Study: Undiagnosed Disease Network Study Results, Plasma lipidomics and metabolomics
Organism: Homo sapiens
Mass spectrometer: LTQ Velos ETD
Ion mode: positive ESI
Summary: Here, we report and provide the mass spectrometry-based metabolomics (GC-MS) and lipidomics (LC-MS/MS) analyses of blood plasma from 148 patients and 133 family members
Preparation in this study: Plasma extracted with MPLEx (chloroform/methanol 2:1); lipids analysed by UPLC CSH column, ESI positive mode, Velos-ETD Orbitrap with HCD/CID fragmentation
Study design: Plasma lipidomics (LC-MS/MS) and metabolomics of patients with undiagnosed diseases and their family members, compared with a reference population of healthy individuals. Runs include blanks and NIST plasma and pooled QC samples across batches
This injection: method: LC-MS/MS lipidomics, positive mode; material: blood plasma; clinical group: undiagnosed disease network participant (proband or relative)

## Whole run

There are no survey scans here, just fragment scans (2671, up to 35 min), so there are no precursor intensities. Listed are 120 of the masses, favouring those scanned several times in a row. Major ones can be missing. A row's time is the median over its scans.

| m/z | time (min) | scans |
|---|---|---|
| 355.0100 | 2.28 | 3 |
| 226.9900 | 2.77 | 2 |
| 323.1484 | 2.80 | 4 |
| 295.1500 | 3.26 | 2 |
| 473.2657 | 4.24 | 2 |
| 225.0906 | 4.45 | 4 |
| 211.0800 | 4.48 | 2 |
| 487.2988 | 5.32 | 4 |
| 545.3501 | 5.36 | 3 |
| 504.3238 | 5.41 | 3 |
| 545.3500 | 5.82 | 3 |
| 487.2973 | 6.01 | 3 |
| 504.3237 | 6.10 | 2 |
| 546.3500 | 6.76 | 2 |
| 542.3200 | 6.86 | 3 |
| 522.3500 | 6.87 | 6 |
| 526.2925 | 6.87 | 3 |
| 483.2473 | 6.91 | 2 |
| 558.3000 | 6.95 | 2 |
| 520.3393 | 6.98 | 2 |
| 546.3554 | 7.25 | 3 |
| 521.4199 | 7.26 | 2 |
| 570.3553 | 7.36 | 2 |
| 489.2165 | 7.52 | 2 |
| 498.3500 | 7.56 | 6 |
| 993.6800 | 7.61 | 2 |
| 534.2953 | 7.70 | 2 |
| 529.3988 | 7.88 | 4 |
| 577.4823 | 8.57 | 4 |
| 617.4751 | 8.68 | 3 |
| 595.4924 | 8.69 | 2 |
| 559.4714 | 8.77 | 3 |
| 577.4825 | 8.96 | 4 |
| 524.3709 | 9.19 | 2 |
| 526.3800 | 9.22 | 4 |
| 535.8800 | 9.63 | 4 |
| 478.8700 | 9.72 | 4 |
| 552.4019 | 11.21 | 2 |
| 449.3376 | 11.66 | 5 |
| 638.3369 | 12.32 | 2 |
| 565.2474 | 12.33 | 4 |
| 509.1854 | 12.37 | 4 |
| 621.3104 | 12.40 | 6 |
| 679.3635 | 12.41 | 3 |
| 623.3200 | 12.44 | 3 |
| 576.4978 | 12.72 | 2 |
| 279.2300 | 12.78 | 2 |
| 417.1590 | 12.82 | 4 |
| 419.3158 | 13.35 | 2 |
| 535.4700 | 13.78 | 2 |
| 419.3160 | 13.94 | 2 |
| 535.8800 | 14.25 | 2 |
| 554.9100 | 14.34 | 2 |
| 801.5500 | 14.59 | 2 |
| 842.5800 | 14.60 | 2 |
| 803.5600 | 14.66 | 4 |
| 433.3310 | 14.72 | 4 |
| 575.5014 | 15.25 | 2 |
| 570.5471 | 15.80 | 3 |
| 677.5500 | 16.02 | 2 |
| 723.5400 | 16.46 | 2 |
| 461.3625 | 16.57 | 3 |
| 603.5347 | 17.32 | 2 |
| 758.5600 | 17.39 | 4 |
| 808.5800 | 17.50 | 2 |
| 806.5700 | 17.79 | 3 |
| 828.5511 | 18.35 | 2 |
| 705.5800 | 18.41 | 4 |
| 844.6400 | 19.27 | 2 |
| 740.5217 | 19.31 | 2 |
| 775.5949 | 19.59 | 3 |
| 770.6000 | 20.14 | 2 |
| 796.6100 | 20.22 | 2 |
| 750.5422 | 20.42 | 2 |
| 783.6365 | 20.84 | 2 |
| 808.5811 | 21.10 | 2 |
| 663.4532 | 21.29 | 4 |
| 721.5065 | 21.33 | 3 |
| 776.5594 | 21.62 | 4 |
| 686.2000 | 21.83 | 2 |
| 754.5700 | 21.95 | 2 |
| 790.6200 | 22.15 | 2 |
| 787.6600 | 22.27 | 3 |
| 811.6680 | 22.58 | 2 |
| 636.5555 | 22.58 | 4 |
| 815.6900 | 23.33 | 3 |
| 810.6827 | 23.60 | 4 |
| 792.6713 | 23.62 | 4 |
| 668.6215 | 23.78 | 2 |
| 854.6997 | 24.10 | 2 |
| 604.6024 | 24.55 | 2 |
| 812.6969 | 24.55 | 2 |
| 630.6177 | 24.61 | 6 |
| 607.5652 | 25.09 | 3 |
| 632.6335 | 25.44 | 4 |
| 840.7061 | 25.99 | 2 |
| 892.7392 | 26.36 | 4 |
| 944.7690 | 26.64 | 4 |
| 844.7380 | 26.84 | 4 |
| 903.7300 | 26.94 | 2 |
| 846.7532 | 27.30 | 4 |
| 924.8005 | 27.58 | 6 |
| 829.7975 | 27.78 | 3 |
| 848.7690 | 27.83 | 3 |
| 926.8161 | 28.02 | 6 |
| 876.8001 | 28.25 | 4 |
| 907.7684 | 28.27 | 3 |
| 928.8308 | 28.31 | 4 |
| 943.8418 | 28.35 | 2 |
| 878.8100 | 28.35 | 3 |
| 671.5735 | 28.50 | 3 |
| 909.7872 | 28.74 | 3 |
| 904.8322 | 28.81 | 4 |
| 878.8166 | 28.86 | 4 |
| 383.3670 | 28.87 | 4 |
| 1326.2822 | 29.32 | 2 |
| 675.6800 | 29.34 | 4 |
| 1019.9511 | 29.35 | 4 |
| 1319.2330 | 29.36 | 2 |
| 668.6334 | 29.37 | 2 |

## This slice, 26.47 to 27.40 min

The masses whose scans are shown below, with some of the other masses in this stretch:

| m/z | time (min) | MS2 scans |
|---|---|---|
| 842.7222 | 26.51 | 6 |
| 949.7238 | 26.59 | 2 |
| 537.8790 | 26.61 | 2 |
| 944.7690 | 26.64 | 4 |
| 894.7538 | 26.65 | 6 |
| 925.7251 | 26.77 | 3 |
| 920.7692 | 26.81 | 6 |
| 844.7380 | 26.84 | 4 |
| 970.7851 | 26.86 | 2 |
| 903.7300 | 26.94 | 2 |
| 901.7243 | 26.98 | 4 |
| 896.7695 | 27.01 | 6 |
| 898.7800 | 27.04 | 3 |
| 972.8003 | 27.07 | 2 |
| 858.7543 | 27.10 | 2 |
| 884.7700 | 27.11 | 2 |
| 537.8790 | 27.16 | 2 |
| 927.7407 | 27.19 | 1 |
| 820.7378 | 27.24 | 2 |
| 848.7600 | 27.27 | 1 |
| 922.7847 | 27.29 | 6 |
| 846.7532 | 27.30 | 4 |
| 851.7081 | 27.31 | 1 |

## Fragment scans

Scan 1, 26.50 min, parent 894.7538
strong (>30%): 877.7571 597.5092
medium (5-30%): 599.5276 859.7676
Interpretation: Ion formula probably C57H100NO6+.

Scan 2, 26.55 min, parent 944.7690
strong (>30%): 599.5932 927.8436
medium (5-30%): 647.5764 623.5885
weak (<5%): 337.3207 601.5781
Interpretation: Ion formula probably C61H102NO6+. This scan alone may not settle the call.

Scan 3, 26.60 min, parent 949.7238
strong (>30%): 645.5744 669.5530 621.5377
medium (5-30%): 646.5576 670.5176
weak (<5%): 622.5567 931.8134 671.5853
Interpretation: Composition C61H98NaO6+; not identified further. This scan alone may not settle the call.

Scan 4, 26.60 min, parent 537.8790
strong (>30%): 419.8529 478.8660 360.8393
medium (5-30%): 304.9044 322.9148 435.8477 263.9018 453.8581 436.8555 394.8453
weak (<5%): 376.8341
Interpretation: Likely inorganic or metal-containing ion. Confidence 0.80.

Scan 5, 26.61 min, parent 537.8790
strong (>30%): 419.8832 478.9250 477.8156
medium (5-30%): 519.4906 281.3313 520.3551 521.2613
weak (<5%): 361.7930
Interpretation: Likely inorganic or metal-containing ion. This scan alone may not settle the call. Confidence 0.78.

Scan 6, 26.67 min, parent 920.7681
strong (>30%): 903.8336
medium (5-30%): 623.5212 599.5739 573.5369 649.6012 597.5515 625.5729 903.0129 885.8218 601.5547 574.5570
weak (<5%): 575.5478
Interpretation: Ion formula probably C59H102NO6+. Some main peaks are unassigned, so the spectrum may be mixed.

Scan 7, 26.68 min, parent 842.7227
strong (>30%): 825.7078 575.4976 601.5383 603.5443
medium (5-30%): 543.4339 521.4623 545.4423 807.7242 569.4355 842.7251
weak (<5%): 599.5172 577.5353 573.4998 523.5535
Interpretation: Ion formula probably C53H96NO6+.

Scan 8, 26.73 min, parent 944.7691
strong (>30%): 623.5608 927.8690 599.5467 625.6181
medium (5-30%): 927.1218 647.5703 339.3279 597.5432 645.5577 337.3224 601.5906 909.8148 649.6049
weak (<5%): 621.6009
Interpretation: Ion formula probably C61H102NO6+.

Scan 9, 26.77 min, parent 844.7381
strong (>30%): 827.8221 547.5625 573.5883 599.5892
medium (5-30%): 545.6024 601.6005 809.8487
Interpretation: Composition C53H98NO6+; not identified further. This scan alone may not settle the call.

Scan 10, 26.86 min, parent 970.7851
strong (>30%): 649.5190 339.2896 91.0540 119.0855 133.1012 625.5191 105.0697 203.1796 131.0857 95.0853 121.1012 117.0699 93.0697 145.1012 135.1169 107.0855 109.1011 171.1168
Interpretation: Ion C63H104NO6+, likely [M+NH4]+ of C63H100O6; structure open. Confidence 1.00.
Fragment ions:
  649.5190 C43H69O4+
  625.5191 C41H69O4+
  339.2896 C21H39O3+
  203.1796 C15H23+
  171.1168 C13H15+
  145.1012 C11H13+
  135.1169 C10H15+
  133.1012 C10H13+
  131.0857 C10H11+
  121.1012 C9H13+
  119.0855 C9H11+
  117.0699 C9H9+
  109.1011 C8H13+
  107.0855 C8H11+
  105.0697 C8H9+
  95.0853 C7H11+
  93.0697 C7H9+
  91.0540 C7H7+

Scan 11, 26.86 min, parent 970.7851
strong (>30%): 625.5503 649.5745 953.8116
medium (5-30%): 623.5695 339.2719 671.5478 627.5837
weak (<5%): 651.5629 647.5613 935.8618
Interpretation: Ion formula probably C63H104NO6+.

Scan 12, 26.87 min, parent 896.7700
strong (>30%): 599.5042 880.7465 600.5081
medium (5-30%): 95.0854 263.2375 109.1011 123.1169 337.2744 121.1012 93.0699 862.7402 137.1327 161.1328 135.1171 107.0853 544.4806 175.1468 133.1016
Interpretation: triacylglycerol; TG 54:6; C57H98O6; [M+NH4]+.
Fragment ions:
  599.5042 C39H67O4+
  337.2744 C21H37O3+
  263.2375 C18H31O+
  161.1328 C12H17+
  137.1327 C10H17+
  135.1171 C10H15+
  133.1016 C10H13+
  123.1169 C9H15+
  121.1012 C9H13+
  109.1011 C8H13+
  107.0853 C8H11+
  95.0854 C7H11+
  93.0699 C7H9+

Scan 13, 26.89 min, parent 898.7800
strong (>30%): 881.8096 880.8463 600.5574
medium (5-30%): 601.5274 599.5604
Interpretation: Ion formula probably C57H102NO6+. What was isolated is the M+2 isotope of that ion.

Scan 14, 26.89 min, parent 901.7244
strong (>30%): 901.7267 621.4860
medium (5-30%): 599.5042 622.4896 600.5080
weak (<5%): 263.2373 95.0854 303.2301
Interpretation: Comes out with scan 12, and together they fit one molecule, C57H98O6, as [M+NH4]+ there and [M+Na]+ here. So this ion is probably C57H98NaO6+.
Fragment ions:
  901.7267 C57H98NaO6+ (precursor)
  599.5042 C39H67O4+
  303.2301 C18H32NaO2+
  263.2373 C18H31O+
  95.0854 C7H11+

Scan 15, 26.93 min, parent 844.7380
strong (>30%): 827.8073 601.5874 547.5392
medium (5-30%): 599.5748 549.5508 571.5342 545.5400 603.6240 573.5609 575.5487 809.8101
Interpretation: Ion formula probably C53H98NO6+.

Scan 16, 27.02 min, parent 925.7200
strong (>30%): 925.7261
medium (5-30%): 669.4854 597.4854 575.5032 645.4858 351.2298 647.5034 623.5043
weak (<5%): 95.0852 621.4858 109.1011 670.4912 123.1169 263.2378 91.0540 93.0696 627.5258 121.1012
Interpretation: Ion C59H98NaO6+, likely [M+Na]+ of C59H98O6; structure open. Confidence 0.97.
Fragment ions:
  925.7261 C59H98NaO6+ (precursor)
  669.4854 C43H66NaO4+
  647.5034 C43H67O4+
  623.5043 C41H67O4+
  575.5032 C37H67O4+
  351.2298 C22H32NaO2+
  263.2378 C18H31O+
  123.1169 C9H15+
  121.1012 C9H13+
  109.1011 C8H13+
  95.0852 C7H11+
  93.0696 C7H9+
  91.0540 C7H7+

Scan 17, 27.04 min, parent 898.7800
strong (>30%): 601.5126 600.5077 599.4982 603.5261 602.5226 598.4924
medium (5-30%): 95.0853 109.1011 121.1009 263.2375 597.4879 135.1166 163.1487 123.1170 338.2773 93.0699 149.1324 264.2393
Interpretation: Ion formula probably C57H102NO6+. What was isolated is the M+2 isotope of that ion.

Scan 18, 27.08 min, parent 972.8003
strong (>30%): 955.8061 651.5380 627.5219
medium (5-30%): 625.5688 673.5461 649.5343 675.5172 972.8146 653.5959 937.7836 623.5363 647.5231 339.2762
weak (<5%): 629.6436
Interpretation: Composition C63H106NO6+; not identified further. Confidence 0.97.
Fragment ions:
  651.5380 C46H69NO+•
  647.5231 C40H71O6+
  627.5219 C40H69NO4+•
  625.5688 C46H73+

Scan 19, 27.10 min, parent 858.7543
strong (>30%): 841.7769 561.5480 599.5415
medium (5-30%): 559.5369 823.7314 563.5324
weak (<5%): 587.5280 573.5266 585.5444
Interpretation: Ion formula probably C54H100NO6+. Some main peaks are unassigned, so the spectrum may be mixed.

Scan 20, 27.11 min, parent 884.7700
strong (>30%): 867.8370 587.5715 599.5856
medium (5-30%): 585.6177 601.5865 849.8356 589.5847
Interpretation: Ion formula probably C56H102NO6+. Some main peaks are unassigned, so the spectrum may be mixed.

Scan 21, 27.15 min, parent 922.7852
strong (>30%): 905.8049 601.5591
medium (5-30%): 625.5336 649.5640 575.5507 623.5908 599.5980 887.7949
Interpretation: Composition C59H104NO6+; not identified further.

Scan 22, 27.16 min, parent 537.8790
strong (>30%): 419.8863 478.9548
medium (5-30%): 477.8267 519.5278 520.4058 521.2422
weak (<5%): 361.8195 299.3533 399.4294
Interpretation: Likely inorganic or metal-containing ion. Confidence 0.65.

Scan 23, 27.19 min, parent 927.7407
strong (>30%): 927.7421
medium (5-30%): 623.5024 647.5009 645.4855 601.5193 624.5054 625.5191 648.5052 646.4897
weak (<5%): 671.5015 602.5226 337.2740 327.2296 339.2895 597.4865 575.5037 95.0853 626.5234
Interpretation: Ion formula probably C59H100NaO6+.
Fragment ions:
  927.7421 C59H100NaO6+ (precursor)
  671.5015 C43H68NaO4+
  625.5191 C41H69O4+
  601.5193 C39H69O4+
  575.5037 C37H67O4+
  339.2895 C21H39O3+
  337.2740 C21H37O3+
  327.2296 C20H32NaO2+
  95.0853 C7H11+

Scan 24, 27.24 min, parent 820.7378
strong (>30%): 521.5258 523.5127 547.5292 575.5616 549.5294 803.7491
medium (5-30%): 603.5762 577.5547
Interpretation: Composition C51H98NO6+; not identified further. This scan alone may not settle the call.

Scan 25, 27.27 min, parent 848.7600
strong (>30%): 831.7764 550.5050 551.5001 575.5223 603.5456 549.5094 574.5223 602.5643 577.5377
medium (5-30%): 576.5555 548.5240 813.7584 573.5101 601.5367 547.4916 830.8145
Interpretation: Ion formula probably C53H100NO6+. What was isolated is the M+2 isotope of that ion.

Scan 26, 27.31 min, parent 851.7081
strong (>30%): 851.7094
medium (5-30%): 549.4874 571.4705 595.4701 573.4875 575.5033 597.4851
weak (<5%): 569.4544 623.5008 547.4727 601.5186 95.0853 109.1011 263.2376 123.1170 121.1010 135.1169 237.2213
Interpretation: Ion C53H96NaO6+, likely [M+Na]+ of C53H96O6; structure open. Confidence 0.94. Likely class: Glycerolipids.
Fragment ions:
  851.7094 C53H96NaO6+ (precursor)
  623.5008 C39H68NaO4+
  597.4851 C37H66NaO4+
  595.4701 C37H64NaO4+
  575.5033 C37H67O4+
  573.4875 C37H65O4+
  549.4874 C35H65O4+
  547.4727 C35H63O4+
  263.2376 C18H31O+
  237.2213 C16H29O+
  135.1169 C10H15+
  123.1170 C9H15+
  121.1010 C9H13+
  109.1011 C8H13+
  95.0853 C7H11+

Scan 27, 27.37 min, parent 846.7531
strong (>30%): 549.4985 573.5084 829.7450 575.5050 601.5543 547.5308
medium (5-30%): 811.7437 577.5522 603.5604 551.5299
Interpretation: Elutes with scan 26, and the two masses fit one molecule, C53H96O6, as [M+Na]+ there and [M+NH4]+ here. That would make the ion C53H100NO6+.
Fragment ions:
  811.7437 C53H97NO4+•
  601.5543 C40H73O3+
  575.5050 C37H67O4+
  573.5084 C34H69O6+

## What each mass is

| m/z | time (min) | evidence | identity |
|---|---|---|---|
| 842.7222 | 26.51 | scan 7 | tentatively C53H96NO6+ |
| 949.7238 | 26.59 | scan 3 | probably C61H98NaO6+ |
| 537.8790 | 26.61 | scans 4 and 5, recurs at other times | probably an inorganic or metal-containing ion (perhaps background, or a peak's tail) |
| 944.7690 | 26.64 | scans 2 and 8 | tentatively C61H102NO6+ |
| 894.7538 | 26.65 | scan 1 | tentatively C57H100NO6+ |
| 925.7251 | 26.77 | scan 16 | probably C59H98O6 [M+Na]+ |
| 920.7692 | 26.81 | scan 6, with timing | probably [M+NH4]+ of the molecule that gives 925.7251 (C59H98O6) |
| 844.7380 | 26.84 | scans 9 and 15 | probably C53H98NO6+ |
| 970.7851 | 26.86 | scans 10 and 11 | probably C63H100O6 [M+NH4]+ |
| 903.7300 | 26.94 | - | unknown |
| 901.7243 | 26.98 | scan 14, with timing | probably [M+Na]+ of the molecule that gives 896.7695 (TG 54:6) |
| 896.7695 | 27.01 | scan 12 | TG 54:6, C57H98O6 [M+NH4]+ |
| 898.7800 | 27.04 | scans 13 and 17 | perhaps an isotope peak of C57H102NO6+ |
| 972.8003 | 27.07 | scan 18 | C63H106NO6+ |
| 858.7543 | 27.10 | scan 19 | tentatively C54H100NO6+ (the spectrum may be mixed) |
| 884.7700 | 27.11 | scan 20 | tentatively C56H102NO6+ (the spectrum may be mixed) |
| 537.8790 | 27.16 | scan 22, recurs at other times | probably an inorganic or metal-containing ion (perhaps background, or a peak's tail) |
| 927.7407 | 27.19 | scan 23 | tentatively C59H100NaO6+ |
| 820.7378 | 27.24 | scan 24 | probably C51H98NO6+ |
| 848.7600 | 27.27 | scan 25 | perhaps an isotope peak of C53H100NO6+ |
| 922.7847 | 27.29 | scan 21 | probably C59H104NO6+ |
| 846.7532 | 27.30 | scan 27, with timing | probably [M+NH4]+ of the molecule that gives 851.7081 (C53H96O6) |
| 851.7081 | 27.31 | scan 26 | probably C53H96O6 [M+Na]+ |

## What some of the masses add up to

- At 26.77 min, 2 masses probably come from one molecule, C59H98O6: 925.7251 [M+Na]+ and 920.7692 [M+NH4]+.
- At 27.01 min, 2 masses probably come from one molecule, TG 54:6 (C57H98O6): 896.7695 [M+NH4]+ and 901.7243 [M+Na]+.
- At 27.31 min, 2 masses probably come from one molecule, C53H96O6: 851.7081 [M+Na]+ and 846.7532 [M+NH4]+.